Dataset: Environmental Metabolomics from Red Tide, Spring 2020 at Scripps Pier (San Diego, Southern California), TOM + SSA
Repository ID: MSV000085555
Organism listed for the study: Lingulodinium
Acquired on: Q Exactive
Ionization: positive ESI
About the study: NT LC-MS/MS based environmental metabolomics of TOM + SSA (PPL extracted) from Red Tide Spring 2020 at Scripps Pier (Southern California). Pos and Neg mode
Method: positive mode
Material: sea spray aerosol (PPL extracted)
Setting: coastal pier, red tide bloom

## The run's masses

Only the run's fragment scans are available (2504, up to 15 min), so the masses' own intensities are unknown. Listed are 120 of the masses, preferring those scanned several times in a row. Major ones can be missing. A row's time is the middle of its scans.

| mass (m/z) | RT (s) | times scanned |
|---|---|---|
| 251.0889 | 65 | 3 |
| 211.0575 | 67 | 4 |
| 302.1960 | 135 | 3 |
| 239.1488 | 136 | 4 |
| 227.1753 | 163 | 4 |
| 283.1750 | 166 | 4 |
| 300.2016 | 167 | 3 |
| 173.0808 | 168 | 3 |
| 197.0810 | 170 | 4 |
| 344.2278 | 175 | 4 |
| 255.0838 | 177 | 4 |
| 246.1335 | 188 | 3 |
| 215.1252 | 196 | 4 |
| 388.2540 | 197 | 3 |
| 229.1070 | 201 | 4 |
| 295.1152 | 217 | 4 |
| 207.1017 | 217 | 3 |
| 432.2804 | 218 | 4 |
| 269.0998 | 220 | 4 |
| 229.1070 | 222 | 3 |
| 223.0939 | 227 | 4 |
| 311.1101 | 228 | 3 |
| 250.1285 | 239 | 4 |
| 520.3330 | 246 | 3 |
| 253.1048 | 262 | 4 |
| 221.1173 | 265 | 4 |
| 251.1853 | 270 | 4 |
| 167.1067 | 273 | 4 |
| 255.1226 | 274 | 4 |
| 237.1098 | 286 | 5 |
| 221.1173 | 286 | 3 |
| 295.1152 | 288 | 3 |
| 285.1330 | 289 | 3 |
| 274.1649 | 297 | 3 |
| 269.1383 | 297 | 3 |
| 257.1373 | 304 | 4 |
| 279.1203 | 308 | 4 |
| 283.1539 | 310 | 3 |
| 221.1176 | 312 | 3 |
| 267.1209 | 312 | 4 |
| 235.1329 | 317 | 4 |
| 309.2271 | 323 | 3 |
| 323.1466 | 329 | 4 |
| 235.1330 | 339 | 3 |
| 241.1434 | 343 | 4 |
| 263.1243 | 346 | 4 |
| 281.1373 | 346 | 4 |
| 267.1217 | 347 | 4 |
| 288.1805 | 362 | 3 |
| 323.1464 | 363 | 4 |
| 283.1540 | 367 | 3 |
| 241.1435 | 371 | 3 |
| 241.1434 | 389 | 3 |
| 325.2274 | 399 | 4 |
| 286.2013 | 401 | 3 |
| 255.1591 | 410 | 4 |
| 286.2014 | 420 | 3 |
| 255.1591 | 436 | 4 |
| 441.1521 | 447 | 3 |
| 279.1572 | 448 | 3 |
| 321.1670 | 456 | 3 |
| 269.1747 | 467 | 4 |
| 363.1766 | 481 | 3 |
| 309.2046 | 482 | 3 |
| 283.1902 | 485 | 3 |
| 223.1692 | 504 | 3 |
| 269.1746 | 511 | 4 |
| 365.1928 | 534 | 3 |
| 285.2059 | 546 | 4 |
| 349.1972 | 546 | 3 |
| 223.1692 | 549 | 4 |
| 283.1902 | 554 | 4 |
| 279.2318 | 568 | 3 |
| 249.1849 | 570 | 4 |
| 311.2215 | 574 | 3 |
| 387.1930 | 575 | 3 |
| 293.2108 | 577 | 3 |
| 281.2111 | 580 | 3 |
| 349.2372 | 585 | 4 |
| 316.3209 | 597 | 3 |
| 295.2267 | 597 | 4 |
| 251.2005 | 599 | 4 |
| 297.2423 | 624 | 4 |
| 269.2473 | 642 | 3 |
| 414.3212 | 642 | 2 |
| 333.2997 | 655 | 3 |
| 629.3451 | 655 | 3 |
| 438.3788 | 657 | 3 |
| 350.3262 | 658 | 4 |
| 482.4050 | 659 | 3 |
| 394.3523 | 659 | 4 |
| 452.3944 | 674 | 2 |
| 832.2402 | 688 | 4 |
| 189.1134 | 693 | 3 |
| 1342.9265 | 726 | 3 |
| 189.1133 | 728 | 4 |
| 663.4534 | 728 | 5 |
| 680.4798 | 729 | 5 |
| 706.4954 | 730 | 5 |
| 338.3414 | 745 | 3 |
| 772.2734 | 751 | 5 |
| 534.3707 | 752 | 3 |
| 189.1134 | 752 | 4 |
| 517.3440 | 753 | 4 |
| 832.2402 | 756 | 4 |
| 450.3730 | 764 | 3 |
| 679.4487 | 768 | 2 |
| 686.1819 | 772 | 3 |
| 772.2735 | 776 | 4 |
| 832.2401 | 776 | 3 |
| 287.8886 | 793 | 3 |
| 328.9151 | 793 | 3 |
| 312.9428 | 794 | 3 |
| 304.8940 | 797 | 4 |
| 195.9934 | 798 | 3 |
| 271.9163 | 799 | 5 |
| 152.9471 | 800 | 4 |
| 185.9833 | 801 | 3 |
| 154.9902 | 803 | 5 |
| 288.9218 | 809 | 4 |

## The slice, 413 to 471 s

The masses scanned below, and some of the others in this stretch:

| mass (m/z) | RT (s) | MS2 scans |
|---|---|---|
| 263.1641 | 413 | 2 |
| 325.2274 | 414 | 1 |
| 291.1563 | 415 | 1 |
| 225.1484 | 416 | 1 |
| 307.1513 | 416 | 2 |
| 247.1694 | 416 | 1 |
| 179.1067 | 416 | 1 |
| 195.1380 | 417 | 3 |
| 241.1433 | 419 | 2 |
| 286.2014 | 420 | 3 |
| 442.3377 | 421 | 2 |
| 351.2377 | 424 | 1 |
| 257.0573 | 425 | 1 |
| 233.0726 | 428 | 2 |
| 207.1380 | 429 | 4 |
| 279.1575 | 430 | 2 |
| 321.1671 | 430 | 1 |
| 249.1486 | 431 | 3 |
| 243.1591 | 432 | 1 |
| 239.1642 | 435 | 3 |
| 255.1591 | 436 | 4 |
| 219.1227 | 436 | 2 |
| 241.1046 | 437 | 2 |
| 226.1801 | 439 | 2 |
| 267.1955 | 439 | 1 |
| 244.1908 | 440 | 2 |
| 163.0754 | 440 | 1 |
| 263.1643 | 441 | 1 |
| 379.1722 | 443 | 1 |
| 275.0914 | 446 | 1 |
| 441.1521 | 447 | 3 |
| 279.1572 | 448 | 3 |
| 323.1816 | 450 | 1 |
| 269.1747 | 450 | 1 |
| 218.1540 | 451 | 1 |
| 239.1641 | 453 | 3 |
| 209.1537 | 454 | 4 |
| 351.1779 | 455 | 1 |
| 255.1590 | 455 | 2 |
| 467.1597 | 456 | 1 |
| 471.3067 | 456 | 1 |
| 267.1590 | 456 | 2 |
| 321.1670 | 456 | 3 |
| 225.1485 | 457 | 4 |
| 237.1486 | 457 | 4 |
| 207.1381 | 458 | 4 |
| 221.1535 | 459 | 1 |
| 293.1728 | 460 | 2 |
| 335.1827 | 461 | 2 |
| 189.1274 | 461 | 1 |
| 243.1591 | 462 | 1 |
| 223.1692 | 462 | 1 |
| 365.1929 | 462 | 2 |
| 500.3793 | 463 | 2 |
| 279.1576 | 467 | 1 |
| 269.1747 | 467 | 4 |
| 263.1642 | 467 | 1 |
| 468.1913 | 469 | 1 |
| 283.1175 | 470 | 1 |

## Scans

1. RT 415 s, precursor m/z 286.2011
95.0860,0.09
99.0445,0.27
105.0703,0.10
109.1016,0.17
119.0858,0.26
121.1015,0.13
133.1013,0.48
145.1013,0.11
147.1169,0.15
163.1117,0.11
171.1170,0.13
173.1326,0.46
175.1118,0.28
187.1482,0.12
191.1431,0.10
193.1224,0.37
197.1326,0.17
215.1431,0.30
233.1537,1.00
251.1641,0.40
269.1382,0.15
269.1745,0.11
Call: The ion is C15H28NO4+. Estimated probability 1.00.
Annotated peaks:
- 269.1745: C15H25O4+ (loss of NH3)
- 251.1641: C15H23O3+ (loss of H2O + NH3)
- 233.1537: C15H21O2+ (loss of 2 H2O + NH3)
- 215.1431: C15H19O+
- 197.1326: C15H17+
- 193.1224: C12H17O2+
- 191.1431: C13H19O+
- 187.1482: C14H19+
- 175.1118: C12H15O+
- 173.1326: C13H17+
- 171.1170: C13H15+
- 147.1169: C11H15+
- 145.1013: C11H13+
- 119.0858: C9H11+
- 109.1016: C8H13+
- 105.0703: C8H9+
- 99.0445: C5H7O2+
- 95.0860: C7H11+

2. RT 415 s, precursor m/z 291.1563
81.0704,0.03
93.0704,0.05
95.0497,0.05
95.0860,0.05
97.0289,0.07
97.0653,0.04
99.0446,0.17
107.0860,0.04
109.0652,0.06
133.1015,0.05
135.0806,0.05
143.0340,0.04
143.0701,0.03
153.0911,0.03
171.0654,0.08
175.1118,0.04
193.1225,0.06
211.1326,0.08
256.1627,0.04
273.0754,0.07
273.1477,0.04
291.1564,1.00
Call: Ion C15H24NaO4+, likely [M+Na]+ of C15H24O4; structure open. Estimated probability 0.92.
Annotated peaks:
- 291.1564: precursor
- 273.1477: C15H22NaO3+ (loss of H2O)
- 211.1326: C12H19O3+ (loss of C3H5NaO)
- 193.1225: C12H17O2+ (loss of C3H7NaO2)
- 175.1118: C12H15O+
- 171.0654: C8H11O4+
- 153.0911: C9H13O2+
- 143.0701: C7H11O3+
- 143.0340: C6H7O4+
- 109.0652: C7H9O+
- 107.0860: C8H11+
- 99.0446: C5H7O2+
- 97.0653: C6H9O+
- 97.0289: C5H5O2+
- 95.0860: C7H11+
- 95.0497: C6H7O+
- 93.0704: C7H9+
- 81.0704: C6H9+

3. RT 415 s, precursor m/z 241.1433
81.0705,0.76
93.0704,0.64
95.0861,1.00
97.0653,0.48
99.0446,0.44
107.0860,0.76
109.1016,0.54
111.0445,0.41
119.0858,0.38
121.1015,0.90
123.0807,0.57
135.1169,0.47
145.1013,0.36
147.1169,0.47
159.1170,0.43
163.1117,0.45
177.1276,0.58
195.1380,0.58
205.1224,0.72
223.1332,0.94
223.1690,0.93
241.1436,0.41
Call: The ion is C13H21O4+. Estimated probability 0.99.
Annotated peaks:
- 241.1436: precursor
- 223.1332: C13H19O3+ (loss of H2O)
- 205.1224: C13H17O2+ (loss of 2 H2O)
- 195.1380: C12H19O2+ (loss of CH2O2)
- 177.1276: C12H17O+ (loss of CH2O2 + H2O)
- 163.1117: C11H15O+ (loss of C2H6O3)
- 159.1170: C12H15+
- 147.1169: C11H15+ (loss of C2H6O4)
- 145.1013: C11H13+
- 135.1169: C10H15+
- 119.0858: C9H11+
- 111.0445: C6H7O2+
- 109.1016: C8H13+
- 107.0860: C8H11+
- 99.0446: C5H7O2+
- 97.0653: C6H9O+
- 95.0861: C7H11+
- 93.0704: C7H9+
- 81.0705: C6H9+

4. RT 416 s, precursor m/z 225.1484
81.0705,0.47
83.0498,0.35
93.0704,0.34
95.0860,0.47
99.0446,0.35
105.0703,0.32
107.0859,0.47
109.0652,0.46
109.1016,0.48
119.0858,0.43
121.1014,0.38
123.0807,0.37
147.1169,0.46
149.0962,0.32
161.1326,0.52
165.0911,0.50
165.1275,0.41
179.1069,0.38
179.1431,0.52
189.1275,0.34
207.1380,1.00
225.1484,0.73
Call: Ion C13H21O3+, likely [M+H]+ of C13H20O3; structure open. Estimated probability 0.71.
Annotated peaks:
- 225.1484: precursor
- 207.1380: C13H19O2+ (loss of H2O)
- 189.1275: C13H17O+ (loss of 2 H2O)
- 179.1431: C12H19O+ (loss of CH2O2)
- 179.1069: C11H15O2+ (loss of C2H6O)
- 165.1275: C11H17O+ (loss of C2H4O2)
- 165.0911: C10H13O2+ (loss of C3H8O)
- 161.1326: C12H17+ (loss of CH2O2 + H2O)
- 147.1169: C11H15+ (loss of C2H6O3)
- 119.0858: C9H11+
- 109.1016: C8H13+
- 109.0652: C7H9O+
- 107.0859: C8H11+
- 105.0703: C8H9+
- 99.0446: C5H7O2+
- 95.0860: C7H11+
- 93.0704: C7H9+
- 83.0498: C5H7O+
- 81.0705: C6H9+

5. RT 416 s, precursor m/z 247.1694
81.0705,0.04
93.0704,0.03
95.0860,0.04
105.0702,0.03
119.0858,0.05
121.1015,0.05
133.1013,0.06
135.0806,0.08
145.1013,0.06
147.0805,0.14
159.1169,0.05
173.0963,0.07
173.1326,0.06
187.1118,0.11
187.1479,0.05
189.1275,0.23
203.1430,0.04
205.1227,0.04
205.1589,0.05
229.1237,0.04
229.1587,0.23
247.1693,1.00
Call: The ion is C16H23O2+. Estimated probability 1.00.
Annotated peaks:
- 247.1693: precursor
- 229.1587: C16H21O+ (loss of H2O)
- 205.1589: C14H21O+ (loss of C2H2O)
- 205.1227: C13H17O2+ (loss of C3H6)
- 203.1430: C14H19O+ (loss of C2H4O)
- 189.1275: C13H17O+ (loss of C3H6O)
- 187.1479: C14H19+ (loss of C2H4O2)
- 187.1118: C13H15O+ (loss of C3H8O)
- 173.1326: C13H17+ (loss of C3H6O2)
- 173.0963: C12H13O+ (loss of C4H10O)
- 159.1169: C12H15+ (loss of C4H8O2)
- 147.0805: C10H11O+
- 145.1013: C11H13+
- 119.0858: C9H11+
- 105.0702: C8H9+
- 95.0860: C7H11+
- 93.0704: C7H9+
- 81.0705: C6H9+

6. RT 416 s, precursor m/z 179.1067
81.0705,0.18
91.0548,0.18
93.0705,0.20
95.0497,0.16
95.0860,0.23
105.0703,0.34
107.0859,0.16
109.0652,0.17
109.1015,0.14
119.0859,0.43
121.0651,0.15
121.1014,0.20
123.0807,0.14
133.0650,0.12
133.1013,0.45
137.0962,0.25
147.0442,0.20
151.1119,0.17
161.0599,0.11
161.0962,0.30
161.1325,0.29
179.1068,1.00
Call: The ion is C11H15O2+. Estimated probability 1.00.
Annotated peaks:
- 179.1068: precursor
- 161.0962: C11H13O+ (loss of H2O)
- 151.1119: C10H15O+ (loss of CO)
- 133.0650: C9H9O+ (loss of C2H6O)
- 121.0651: C8H9O+ (loss of C3H6O)
- 119.0859: C9H11+ (loss of C2H4O2)
- 109.1015: C8H13+ (loss of C3H2O2)
- 109.0652: C7H9O+ (loss of C4H6O)
- 107.0859: C8H11+ (loss of C3H4O2)
- 105.0703: C8H9+ (loss of C3H6O2)
- 95.0860: C7H11+ (loss of C4H4O2)
- 95.0497: C6H7O+ (loss of C5H8O)
- 93.0705: C7H9+ (loss of C4H6O2)
- 91.0548: C7H7+ (loss of C4H8O2)
- 81.0705: C6H9+ (loss of C5H6O2)

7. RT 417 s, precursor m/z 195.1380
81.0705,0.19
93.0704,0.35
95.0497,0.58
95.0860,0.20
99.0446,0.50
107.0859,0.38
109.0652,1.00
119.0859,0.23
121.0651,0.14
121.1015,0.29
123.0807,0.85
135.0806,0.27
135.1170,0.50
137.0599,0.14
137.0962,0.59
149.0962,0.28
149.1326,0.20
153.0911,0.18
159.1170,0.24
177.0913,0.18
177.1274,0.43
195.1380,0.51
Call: The ion is C12H19O2+. Possibly formed in the source. Estimated probability 1.00.
Annotated peaks:
- 195.1380: precursor
- 177.1274: C12H17O+ (loss of H2O)
- 159.1170: C12H15+ (loss of 2 H2O)
- 153.0911: C9H13O2+ (loss of C3H6)
- 149.1326: C11H17+ (loss of CH2O2)
- 137.0599: C8H9O2+ (loss of C4H10)
- 135.1170: C10H15+ (loss of C2H4O2)
- 121.0651: C8H9O+ (loss of C4H10O)
- 119.0859: C9H11+ (loss of C3H8O2)
- 109.0652: C7H9O+ (loss of C5H10O)
- 107.0859: C8H11+ (loss of C4H8O2)
- 99.0446: C5H7O2+ (loss of C7H12)
- 95.0860: C7H11+
- 95.0497: C6H7O+
- 93.0704: C7H9+
- 81.0705: C6H9+

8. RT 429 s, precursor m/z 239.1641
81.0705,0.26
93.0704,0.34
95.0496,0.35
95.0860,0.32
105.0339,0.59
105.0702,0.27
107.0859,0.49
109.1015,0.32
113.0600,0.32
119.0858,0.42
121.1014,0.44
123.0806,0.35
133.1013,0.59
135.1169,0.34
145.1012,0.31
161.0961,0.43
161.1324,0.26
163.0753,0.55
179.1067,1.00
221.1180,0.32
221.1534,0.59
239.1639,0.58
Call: The ion is C14H23O3+. Estimated probability 1.00.
Annotated peaks:
- 239.1639: precursor
- 221.1534: C14H21O2+ (loss of H2O)
- 179.1067: C11H15O2+ (loss of C3H8O)
- 161.1324: C12H17+ (loss of C2H6O3)
- 161.0961: C11H13O+
- 145.1012: C11H13+
- 135.1169: C10H15+
- 119.0858: C9H11+
- 113.0600: C6H9O2+
- 109.1015: C8H13+
- 107.0859: C8H11+
- 105.0702: C8H9+
- 105.0339: C7H5O+
- 95.0860: C7H11+
- 95.0496: C6H7O+
- 93.0704: C7H9+
- 81.0705: C6H9+

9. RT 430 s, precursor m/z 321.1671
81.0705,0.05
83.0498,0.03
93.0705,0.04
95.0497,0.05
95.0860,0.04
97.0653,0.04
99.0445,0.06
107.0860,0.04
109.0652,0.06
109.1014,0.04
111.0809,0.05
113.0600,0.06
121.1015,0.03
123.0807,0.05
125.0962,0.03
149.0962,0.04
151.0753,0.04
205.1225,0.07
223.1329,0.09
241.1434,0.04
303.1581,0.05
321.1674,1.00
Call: Ion C16H26NaO5+, likely [M+Na]+ of C16H26O5; structure open. Estimated probability 0.94.
Annotated peaks:
- 321.1674: precursor
- 303.1581: C16H24NaO4+ (loss of H2O)
- 241.1434: C13H21O4+ (loss of C3H5NaO)
- 223.1329: C13H19O3+ (loss of C3H7NaO2)
- 205.1225: C13H17O2+
- 151.0753: C9H11O2+
- 125.0962: C8H13O+
- 113.0600: C6H9O2+
- 111.0809: C7H11O+
- 109.1014: C8H13+
- 109.0652: C7H9O+
- 107.0860: C8H11+
- 99.0445: C5H7O2+
- 97.0653: C6H9O+
- 95.0860: C7H11+
- 95.0497: C6H7O+
- 93.0705: C7H9+
- 83.0498: C5H7O+
- 81.0705: C6H9+

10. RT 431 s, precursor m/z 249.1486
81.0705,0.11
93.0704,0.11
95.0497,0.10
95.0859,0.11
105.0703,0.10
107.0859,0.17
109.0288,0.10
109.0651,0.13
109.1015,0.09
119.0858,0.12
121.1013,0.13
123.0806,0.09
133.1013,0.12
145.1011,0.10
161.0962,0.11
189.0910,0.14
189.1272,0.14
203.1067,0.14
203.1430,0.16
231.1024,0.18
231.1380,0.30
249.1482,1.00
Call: The ion is C15H21O3+. Estimated probability 1.00. Class: Prenol lipids.
Annotated peaks:
- 249.1482: precursor
- 231.1380: C15H19O2+ (loss of H2O)
- 203.1430: C14H19O+ (loss of CH2O2)
- 203.1067: C13H15O2+ (loss of C2H6O)
- 189.1272: C13H17O+ (loss of C2H4O2)
- 189.0910: C12H13O2+ (loss of C3H8O)
- 161.0962: C11H13O+ (loss of C4H8O2)
- 145.1011: C11H13+
- 119.0858: C9H11+
- 109.1015: C8H13+
- 109.0651: C7H9O+
- 109.0288: C6H5O2+
- 107.0859: C8H11+
- 105.0703: C8H9+
- 95.0859: C7H11+
- 95.0497: C6H7O+
- 93.0704: C7H9+
- 81.0705: C6H9+

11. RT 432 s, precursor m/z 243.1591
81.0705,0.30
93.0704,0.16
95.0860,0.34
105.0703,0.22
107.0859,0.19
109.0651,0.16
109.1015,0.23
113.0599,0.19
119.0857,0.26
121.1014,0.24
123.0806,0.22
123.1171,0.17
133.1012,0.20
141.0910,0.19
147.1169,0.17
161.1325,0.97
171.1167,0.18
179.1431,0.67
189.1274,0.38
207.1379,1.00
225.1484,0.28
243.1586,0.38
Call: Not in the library, but it fragments like Dodecanedioic acid (O=C(O)CCCCCCCCCCC(=O)O) offset by +12.0000 = +C. 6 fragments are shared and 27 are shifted. Formula C13H22O4, [M+H]+. The formula is firmer than the structure.
Annotated peaks:
- 243.1586: precursor
- 225.1484: C13H21O3+ (loss of H2O)
- 207.1379: C13H19O2+ (loss of 2 H2O)
- 189.1274: C13H17O+ (loss of 3 H2O)
- 179.1431: C12H19O+ (loss of CH2O2 + H2O)
- 171.1167: C13H15+
- 161.1325: C12H17+
- 147.1169: C11H15+
- 141.0910: C8H13O2+
- 123.1171: C9H15+
- 119.0857: C9H11+
- 113.0599: C6H9O2+
- 109.1015: C8H13+
- 109.0651: C7H9O+
- 107.0859: C8H11+
- 105.0703: C8H9+
- 95.0860: C7H11+
- 93.0704: C7H9+
- 81.0705: C6H9+

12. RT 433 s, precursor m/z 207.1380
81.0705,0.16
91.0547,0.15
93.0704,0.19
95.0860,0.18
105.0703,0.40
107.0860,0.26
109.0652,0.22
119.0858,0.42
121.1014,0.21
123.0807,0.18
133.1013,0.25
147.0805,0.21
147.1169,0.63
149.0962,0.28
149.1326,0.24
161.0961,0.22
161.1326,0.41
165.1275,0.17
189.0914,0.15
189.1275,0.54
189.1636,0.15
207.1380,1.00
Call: The ion is C13H19O2+. Estimated probability 1.00.
Annotated peaks:
- 207.1380: precursor
- 189.1275: C13H17O+ (loss of H2O)
- 165.1275: C11H17O+ (loss of C2H2O)
- 161.1326: C12H17+ (loss of CH2O2)
- 161.0961: C11H13O+ (loss of C2H6O)
- 149.1326: C11H17+ (loss of C2H2O2)
- 147.1169: C11H15+ (loss of C2H4O2)
- 147.0805: C10H11O+ (loss of C3H8O)
- 119.0858: C9H11+ (loss of C4H8O2)
- 109.0652: C7H9O+ (loss of C6H10O)
- 107.0860: C8H11+
- 105.0703: C8H9+
- 95.0860: C7H11+
- 93.0704: C7H9+
- 91.0547: C7H7+
- 81.0705: C6H9+

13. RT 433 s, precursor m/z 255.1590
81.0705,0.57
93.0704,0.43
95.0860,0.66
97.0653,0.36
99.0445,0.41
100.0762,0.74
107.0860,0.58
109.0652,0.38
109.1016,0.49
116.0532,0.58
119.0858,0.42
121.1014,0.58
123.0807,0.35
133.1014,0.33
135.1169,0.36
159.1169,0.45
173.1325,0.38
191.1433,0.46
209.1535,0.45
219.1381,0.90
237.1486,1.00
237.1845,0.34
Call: The ion is C14H23O4+. Estimated probability 1.00.
Annotated peaks:
- 237.1486: C14H21O3+ (loss of H2O)
- 219.1381: C14H19O2+ (loss of 2 H2O)
- 209.1535: C13H21O2+ (loss of CH2O2)
- 191.1433: C13H19O+ (loss of CH2O2 + H2O)
- 173.1325: C13H17+
- 159.1169: C12H15+
- 135.1169: C10H15+
- 119.0858: C9H11+
- 109.1016: C8H13+
- 109.0652: C7H9O+
- 107.0860: C8H11+
- 99.0445: C5H7O2+
- 97.0653: C6H9O+
- 95.0860: C7H11+
- 93.0704: C7H9+
- 81.0705: C6H9+

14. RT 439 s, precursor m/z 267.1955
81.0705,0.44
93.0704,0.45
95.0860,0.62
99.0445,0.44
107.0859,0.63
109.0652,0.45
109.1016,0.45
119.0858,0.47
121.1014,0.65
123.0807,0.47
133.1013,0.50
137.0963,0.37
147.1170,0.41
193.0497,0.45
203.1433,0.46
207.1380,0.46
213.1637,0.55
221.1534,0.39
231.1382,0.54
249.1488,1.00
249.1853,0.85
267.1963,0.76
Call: The ion is C16H27O3+. Estimated probability 1.00.
Annotated peaks:
- 267.1963: precursor
- 249.1853: C16H25O2+ (loss of H2O)
- 221.1534: C14H21O2+ (loss of C2H6O)
- 213.1637: C16H21+ (loss of 3 H2O)
- 207.1380: C13H19O2+ (loss of C3H8O)
- 203.1433: C14H19O+
- 147.1170: C11H15+
- 119.0858: C9H11+
- 109.1016: C8H13+
- 109.0652: C7H9O+
- 107.0859: C8H11+
- 99.0445: C5H7O2+
- 95.0860: C7H11+
- 93.0704: C7H9+
- 81.0705: C6H9+

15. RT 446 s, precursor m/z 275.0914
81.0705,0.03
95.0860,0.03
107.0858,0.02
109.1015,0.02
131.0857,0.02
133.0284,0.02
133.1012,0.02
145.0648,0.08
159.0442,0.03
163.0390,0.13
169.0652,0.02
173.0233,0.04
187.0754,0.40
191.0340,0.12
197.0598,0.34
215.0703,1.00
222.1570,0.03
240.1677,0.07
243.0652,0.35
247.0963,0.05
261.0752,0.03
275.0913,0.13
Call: The ion is C15H15O5+. Estimated probability 1.00.
Annotated peaks:
- 275.0913: precursor
- 247.0963: C14H15O4+ (loss of CO)
- 243.0652: C14H11O4+ (loss of CH4O)
- 215.0703: C13H11O3+ (loss of C2H4O2)
- 197.0598: C13H9O2+ (loss of C2H6O3)
- 191.0340: C10H7O4+ (loss of C5H8O)
- 187.0754: C12H11O2+ (loss of C3H4O3)
- 163.0390: C9H7O3+
- 145.0648: C10H9O+

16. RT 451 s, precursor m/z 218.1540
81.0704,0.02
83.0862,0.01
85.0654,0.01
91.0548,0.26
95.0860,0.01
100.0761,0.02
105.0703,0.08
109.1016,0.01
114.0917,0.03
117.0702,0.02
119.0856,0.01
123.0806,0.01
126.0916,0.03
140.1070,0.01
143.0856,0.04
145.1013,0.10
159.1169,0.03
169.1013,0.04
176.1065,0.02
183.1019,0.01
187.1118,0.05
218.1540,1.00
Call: The ion is C14H20NO+. Estimated probability 1.00.
Annotated peaks:
- 218.1540: precursor
- 187.1118: C13H15O+ (loss of CH5N)
- 176.1065: C11H14NO+ (loss of C3H6)
- 169.1013: C13H13+
- 159.1169: C12H15+ (loss of C2H5NO)
- 145.1013: C11H13+ (loss of C3H7NO)
- 143.0856: C11H11+ (loss of C3H9NO)
- 140.1070: C8H14NO+ (loss of C6H6)
- 126.0916: C7H12NO+ (loss of C7H8)
- 119.0856: C9H11+ (loss of C5H9NO)
- 117.0702: C9H9+
- 114.0917: C6H12NO+
- 105.0703: C8H9+
- 100.0761: C5H10NO+
- 95.0860: C7H11+
- 91.0548: C7H7+
- 83.0862: C6H11+
- 81.0704: C6H9+

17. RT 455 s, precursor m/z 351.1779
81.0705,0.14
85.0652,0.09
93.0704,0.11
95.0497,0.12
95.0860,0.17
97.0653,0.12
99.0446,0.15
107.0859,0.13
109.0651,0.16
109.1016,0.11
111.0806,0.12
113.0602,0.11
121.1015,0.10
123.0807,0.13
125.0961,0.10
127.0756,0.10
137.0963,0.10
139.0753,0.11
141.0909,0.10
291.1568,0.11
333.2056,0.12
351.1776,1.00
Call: The ion is C17H28NaO6+. This ion alone may not settle the call. Estimated probability 0.95.
Annotated peaks:
- 351.1776: precursor
- 291.1568: C15H24NaO4+ (loss of C2H4O2)
- 141.0909: C8H13O2+
- 139.0753: C8H11O2+
- 127.0756: C7H11O2+
- 125.0961: C8H13O+
- 113.0602: C6H9O2+
- 111.0806: C7H11O+
- 109.1016: C8H13+
- 109.0651: C7H9O+
- 107.0859: C8H11+
- 99.0446: C5H7O2+
- 97.0653: C6H9O+
- 95.0860: C7H11+
- 95.0497: C6H7O+
- 93.0704: C7H9+
- 85.0652: C5H9O+
- 81.0705: C6H9+

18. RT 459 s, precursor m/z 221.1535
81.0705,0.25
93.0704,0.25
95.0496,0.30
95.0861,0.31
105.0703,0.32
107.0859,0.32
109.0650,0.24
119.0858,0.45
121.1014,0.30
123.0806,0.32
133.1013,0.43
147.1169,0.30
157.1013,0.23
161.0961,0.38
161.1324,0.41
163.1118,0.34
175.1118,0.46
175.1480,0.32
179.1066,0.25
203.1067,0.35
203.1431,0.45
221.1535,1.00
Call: The ion is C14H21O2+. Estimated probability 0.99.
Annotated peaks:
- 221.1535: precursor
- 203.1431: C14H19O+ (loss of H2O)
- 179.1066: C11H15O2+ (loss of C3H6)
- 175.1480: C13H19+ (loss of CH2O2)
- 175.1118: C12H15O+ (loss of C2H6O)
- 163.1118: C11H15O+ (loss of C3H6O)
- 161.1324: C12H17+ (loss of C2H4O2)
- 161.0961: C11H13O+ (loss of C3H8O)
- 157.1013: C12H13+
- 147.1169: C11H15+ (loss of C3H6O2)
- 119.0858: C9H11+
- 109.0650: C7H9O+
- 107.0859: C8H11+
- 105.0703: C8H9+
- 95.0861: C7H11+
- 95.0496: C6H7O+
- 93.0704: C7H9+
- 81.0705: C6H9+

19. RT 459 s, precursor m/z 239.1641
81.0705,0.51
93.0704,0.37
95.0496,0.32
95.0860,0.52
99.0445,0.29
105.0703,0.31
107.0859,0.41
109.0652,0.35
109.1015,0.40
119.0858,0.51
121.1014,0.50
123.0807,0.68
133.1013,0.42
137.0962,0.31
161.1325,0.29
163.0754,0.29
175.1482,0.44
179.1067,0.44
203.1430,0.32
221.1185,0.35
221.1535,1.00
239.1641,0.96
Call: Level 3: related to the [M+H-H2O]+ ion of 5-hydroxyculmorin, CC1(C)C(O)CCC2(C)C3C(O)CC2(C)C(O)C31, with +O -CH2 (+1.9793 Da). 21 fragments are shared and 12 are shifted. Ion formula C14H23O3+. Treat the relationship as a lead only.
Annotated peaks:
- 239.1641: precursor
- 221.1535: C14H21O2+ (loss of H2O)
- 203.1430: C14H19O+ (loss of 2 H2O)
- 179.1067: C11H15O2+ (loss of C3H8O)
- 175.1482: C13H19+ (loss of CH2O2 + H2O)
- 161.1325: C12H17+ (loss of C2H6O3)
- 119.0858: C9H11+
- 109.1015: C8H13+
- 109.0652: C7H9O+
- 107.0859: C8H11+
- 105.0703: C8H9+
- 99.0445: C5H7O2+
- 95.0860: C7H11+
- 95.0496: C6H7O+
- 93.0704: C7H9+
- 81.0705: C6H9+

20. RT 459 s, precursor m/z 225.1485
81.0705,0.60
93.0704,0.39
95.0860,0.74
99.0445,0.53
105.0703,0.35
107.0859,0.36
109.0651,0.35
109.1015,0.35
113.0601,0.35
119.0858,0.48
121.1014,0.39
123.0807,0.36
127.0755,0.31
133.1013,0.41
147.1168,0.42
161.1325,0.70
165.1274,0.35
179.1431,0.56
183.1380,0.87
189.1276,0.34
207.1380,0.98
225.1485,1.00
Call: The ion is C13H21O3+. Estimated probability 1.00.
Annotated peaks:
- 225.1485: precursor
- 207.1380: C13H19O2+ (loss of H2O)
- 189.1276: C13H17O+ (loss of 2 H2O)
- 183.1380: C11H19O2+ (loss of C2H2O)
- 179.1431: C12H19O+ (loss of CH2O2)
- 165.1274: C11H17O+ (loss of C2H4O2)
- 161.1325: C12H17+ (loss of CH2O2 + H2O)
- 147.1168: C11H15+ (loss of C2H6O3)
- 127.0755: C7H11O2+ (loss of C6H10O)
- 119.0858: C9H11+
- 113.0601: C6H9O2+
- 109.1015: C8H13+
- 109.0651: C7H9O+
- 107.0859: C8H11+
- 105.0703: C8H9+
- 99.0445: C5H7O2+
- 95.0860: C7H11+
- 93.0704: C7H9+
- 81.0705: C6H9+

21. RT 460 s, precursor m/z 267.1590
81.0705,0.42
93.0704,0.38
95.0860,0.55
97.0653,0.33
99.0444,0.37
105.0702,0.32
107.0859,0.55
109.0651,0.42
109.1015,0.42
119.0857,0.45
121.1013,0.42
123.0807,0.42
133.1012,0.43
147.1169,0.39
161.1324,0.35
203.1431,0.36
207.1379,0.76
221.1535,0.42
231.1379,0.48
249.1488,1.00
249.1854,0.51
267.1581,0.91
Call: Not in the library, but it fragments like Walleminone (C=C1CC(O)C(O)C(C)C(=O)CC2C1CC2(C)C) offset by +13.9793 = +O -H2. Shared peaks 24, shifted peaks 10. Likely C15H22O4, observed as [M+H]+. The scaffold is a hypothesis.
Annotated peaks:
- 267.1581: precursor
- 249.1488: C15H21O3+ (loss of H2O)
- 231.1379: C15H19O2+ (loss of 2 H2O)
- 207.1379: C13H19O2+ (loss of C2H4O2)
- 203.1431: C14H19O+ (loss of CH2O2 + H2O)
- 161.1324: C12H17+
- 147.1169: C11H15+
- 119.0857: C9H11+
- 109.1015: C8H13+
- 109.0651: C7H9O+
- 107.0859: C8H11+
- 105.0702: C8H9+
- 99.0444: C5H7O2+
- 97.0653: C6H9O+
- 95.0860: C7H11+
- 93.0704: C7H9+
- 81.0705: C6H9+

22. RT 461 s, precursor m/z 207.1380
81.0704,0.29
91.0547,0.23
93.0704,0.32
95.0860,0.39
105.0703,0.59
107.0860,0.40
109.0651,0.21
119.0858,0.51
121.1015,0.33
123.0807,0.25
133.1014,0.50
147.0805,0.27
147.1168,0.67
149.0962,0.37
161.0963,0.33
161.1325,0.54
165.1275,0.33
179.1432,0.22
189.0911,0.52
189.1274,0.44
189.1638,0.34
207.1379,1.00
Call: The ion is C13H19O2+. Estimated probability 1.00.
Annotated peaks:
- 207.1379: precursor
- 189.1274: C13H17O+ (loss of H2O)
- 179.1432: C12H19O+ (loss of CO)
- 165.1275: C11H17O+ (loss of C2H2O)
- 161.1325: C12H17+ (loss of CH2O2)
- 161.0963: C11H13O+ (loss of C2H6O)
- 147.1168: C11H15+ (loss of C2H4O2)
- 147.0805: C10H11O+ (loss of C3H8O)
- 119.0858: C9H11+ (loss of C4H8O2)
- 109.0651: C7H9O+ (loss of C6H10O)
- 107.0860: C8H11+
- 105.0703: C8H9+
- 95.0860: C7H11+
- 93.0704: C7H9+
- 91.0547: C7H7+
- 81.0704: C6H9+

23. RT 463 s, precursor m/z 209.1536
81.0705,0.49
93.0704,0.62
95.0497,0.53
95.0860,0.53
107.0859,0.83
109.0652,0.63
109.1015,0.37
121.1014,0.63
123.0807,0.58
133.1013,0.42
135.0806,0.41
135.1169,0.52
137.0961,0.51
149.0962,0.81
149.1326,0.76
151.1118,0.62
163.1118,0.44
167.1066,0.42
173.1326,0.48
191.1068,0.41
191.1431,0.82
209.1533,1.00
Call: The ion is C13H21O2+. Estimated probability 1.00.
Annotated peaks:
- 209.1533: precursor
- 191.1431: C13H19O+ (loss of H2O)
- 173.1326: C13H17+ (loss of 2 H2O)
- 167.1066: C10H15O2+ (loss of C3H6)
- 163.1118: C11H15O+ (loss of C2H6O)
- 151.1118: C10H15O+ (loss of C3H6O)
- 149.1326: C11H17+ (loss of C2H4O2)
- 135.1169: C10H15+ (loss of C3H6O2)
- 109.1015: C8H13+
- 109.0652: C7H9O+
- 107.0859: C8H11+
- 95.0860: C7H11+
- 95.0497: C6H7O+
- 93.0704: C7H9+
- 81.0705: C6H9+

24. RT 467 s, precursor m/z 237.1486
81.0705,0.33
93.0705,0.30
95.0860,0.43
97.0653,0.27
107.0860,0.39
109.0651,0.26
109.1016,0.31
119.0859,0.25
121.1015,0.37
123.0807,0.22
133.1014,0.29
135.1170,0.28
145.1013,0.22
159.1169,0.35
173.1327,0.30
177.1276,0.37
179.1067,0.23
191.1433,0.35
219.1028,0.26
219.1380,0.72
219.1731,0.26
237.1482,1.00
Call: The ion is C14H21O3+. Estimated probability 1.00.
Annotated peaks:
- 237.1482: precursor
- 219.1380: C14H19O2+ (loss of H2O)
- 191.1433: C13H19O+ (loss of CH2O2)
- 179.1067: C11H15O2+ (loss of C3H6O)
- 177.1276: C12H17O+ (loss of C2H4O2)
- 173.1327: C13H17+ (loss of CH2O2 + H2O)
- 159.1169: C12H15+ (loss of C2H6O3)
- 145.1013: C11H13+ (loss of C3H8O3)
- 135.1170: C10H15+
- 119.0859: C9H11+
- 109.1016: C8H13+
- 109.0651: C7H9O+
- 107.0860: C8H11+
- 97.0653: C6H9O+
- 95.0860: C7H11+
- 93.0705: C7H9+
- 81.0705: C6H9+

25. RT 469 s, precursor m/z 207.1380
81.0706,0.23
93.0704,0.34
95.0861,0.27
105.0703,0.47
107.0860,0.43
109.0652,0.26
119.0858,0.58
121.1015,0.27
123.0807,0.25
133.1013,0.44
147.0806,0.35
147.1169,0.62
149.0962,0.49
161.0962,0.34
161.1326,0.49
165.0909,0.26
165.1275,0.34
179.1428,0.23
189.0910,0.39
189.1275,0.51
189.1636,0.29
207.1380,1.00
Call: The ion is C13H19O2+. Estimated probability 1.00.
Annotated peaks:
- 207.1380: precursor
- 189.1275: C13H17O+ (loss of H2O)
- 179.1428: C12H19O+ (loss of CO)
- 165.1275: C11H17O+ (loss of C2H2O)
- 165.0909: C10H13O2+ (loss of C3H6)
- 161.1326: C12H17+ (loss of CH2O2)
- 161.0962: C11H13O+ (loss of C2H6O)
- 147.1169: C11H15+ (loss of C2H4O2)
- 147.0806: C10H11O+ (loss of C3H8O)
- 119.0858: C9H11+ (loss of C4H8O2)
- 109.0652: C7H9O+ (loss of C6H10O)
- 107.0860: C8H11+
- 105.0703: C8H9+
- 95.0861: C7H11+
- 93.0704: C7H9+
- 81.0706: C6H9+

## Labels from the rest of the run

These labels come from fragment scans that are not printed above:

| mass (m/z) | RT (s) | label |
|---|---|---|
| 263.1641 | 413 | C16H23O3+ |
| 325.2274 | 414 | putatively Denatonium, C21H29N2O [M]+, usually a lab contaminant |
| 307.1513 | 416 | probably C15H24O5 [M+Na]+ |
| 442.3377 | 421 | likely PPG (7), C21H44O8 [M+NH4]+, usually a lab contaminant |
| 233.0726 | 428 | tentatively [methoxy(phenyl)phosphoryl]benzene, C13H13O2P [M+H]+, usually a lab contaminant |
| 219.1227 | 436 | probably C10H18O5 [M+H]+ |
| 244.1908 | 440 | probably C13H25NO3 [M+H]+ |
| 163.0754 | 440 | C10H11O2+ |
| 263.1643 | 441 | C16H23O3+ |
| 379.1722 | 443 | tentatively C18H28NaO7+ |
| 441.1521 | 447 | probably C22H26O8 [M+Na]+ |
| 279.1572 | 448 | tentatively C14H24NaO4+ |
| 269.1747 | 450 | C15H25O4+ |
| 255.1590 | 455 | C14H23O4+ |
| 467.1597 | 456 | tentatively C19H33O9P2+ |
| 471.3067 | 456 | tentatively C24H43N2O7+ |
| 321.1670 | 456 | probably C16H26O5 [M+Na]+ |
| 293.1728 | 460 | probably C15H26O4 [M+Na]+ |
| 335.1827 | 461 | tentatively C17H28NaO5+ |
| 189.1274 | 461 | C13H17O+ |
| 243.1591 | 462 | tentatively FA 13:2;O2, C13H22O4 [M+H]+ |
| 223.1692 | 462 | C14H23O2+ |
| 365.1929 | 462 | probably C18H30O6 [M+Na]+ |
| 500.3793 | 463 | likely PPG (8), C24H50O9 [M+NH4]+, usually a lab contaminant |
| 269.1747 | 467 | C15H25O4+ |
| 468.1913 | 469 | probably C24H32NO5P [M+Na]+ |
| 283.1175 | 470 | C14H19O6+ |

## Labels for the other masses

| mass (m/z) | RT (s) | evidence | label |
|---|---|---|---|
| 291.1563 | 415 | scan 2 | probably C15H24O4 [M+Na]+ |
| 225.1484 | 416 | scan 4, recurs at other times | probably C13H20O3 [M+H]+ (perhaps background, or a peak's tail) |
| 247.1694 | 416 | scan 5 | C16H23O2+ |
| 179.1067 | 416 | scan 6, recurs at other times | C11H15O2+ (perhaps background, or a peak's tail) |
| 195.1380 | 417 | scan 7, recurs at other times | C12H19O2+ (perhaps background, or a peak's tail) |
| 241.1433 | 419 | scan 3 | C13H21O4+ |
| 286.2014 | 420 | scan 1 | C15H28NO4+ |
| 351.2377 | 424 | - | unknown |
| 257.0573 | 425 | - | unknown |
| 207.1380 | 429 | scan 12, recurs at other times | C13H19O2+ (perhaps background, or a peak's tail) |
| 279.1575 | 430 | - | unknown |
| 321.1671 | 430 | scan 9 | probably C16H26O5 [M+Na]+ |
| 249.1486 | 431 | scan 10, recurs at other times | C15H21O3+ (perhaps background, or a peak's tail) |
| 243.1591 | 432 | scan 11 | probably C13H22O4 [M+H]+ |
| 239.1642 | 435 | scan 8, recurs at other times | C14H23O3+ (perhaps background, or a peak's tail) |
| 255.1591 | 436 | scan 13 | C14H23O4+ |
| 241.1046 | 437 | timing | probably [M+Na]+ of the molecule that gives 219.1227 (C10H18O5) |
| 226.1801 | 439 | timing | probably [M+H-H2O]+ of the molecule that gives 244.1908 (C13H25NO3) |
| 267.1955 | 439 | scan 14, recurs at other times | C16H27O3+ (perhaps background, or a peak's tail) |
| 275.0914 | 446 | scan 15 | C15H15O5+ |
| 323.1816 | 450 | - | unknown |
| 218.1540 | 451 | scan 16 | C14H20NO+ |
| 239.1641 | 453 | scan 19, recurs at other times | C14H23O3+ (perhaps background, or a peak's tail) |
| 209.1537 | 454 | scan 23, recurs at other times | C13H21O2+ (perhaps background, or a peak's tail) |
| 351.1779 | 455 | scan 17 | probably C17H28NaO6+ |
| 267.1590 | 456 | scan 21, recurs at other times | probably C15H22O4 [M+H]+ (perhaps background, or a peak's tail) |
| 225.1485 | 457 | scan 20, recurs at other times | C13H21O3+ (perhaps background, or a peak's tail) |
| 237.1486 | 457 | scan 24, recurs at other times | C14H21O3+ (perhaps background, or a peak's tail) |
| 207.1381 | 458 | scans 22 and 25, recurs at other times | C13H19O2+ (perhaps background, or a peak's tail) |
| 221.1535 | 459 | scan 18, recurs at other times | C14H21O2+ (perhaps background, or a peak's tail) |
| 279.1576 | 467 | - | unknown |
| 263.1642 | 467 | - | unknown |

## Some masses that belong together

- At 436 s, 2 masses probably come from one molecule, C10H18O5: 219.1227 [M+H]+ and 241.1046 [M+Na]+.
- At 440 s, 2 masses probably come from one molecule, C13H25NO3: 244.1908 [M+H]+ and 226.1801 [M+H-H2O]+.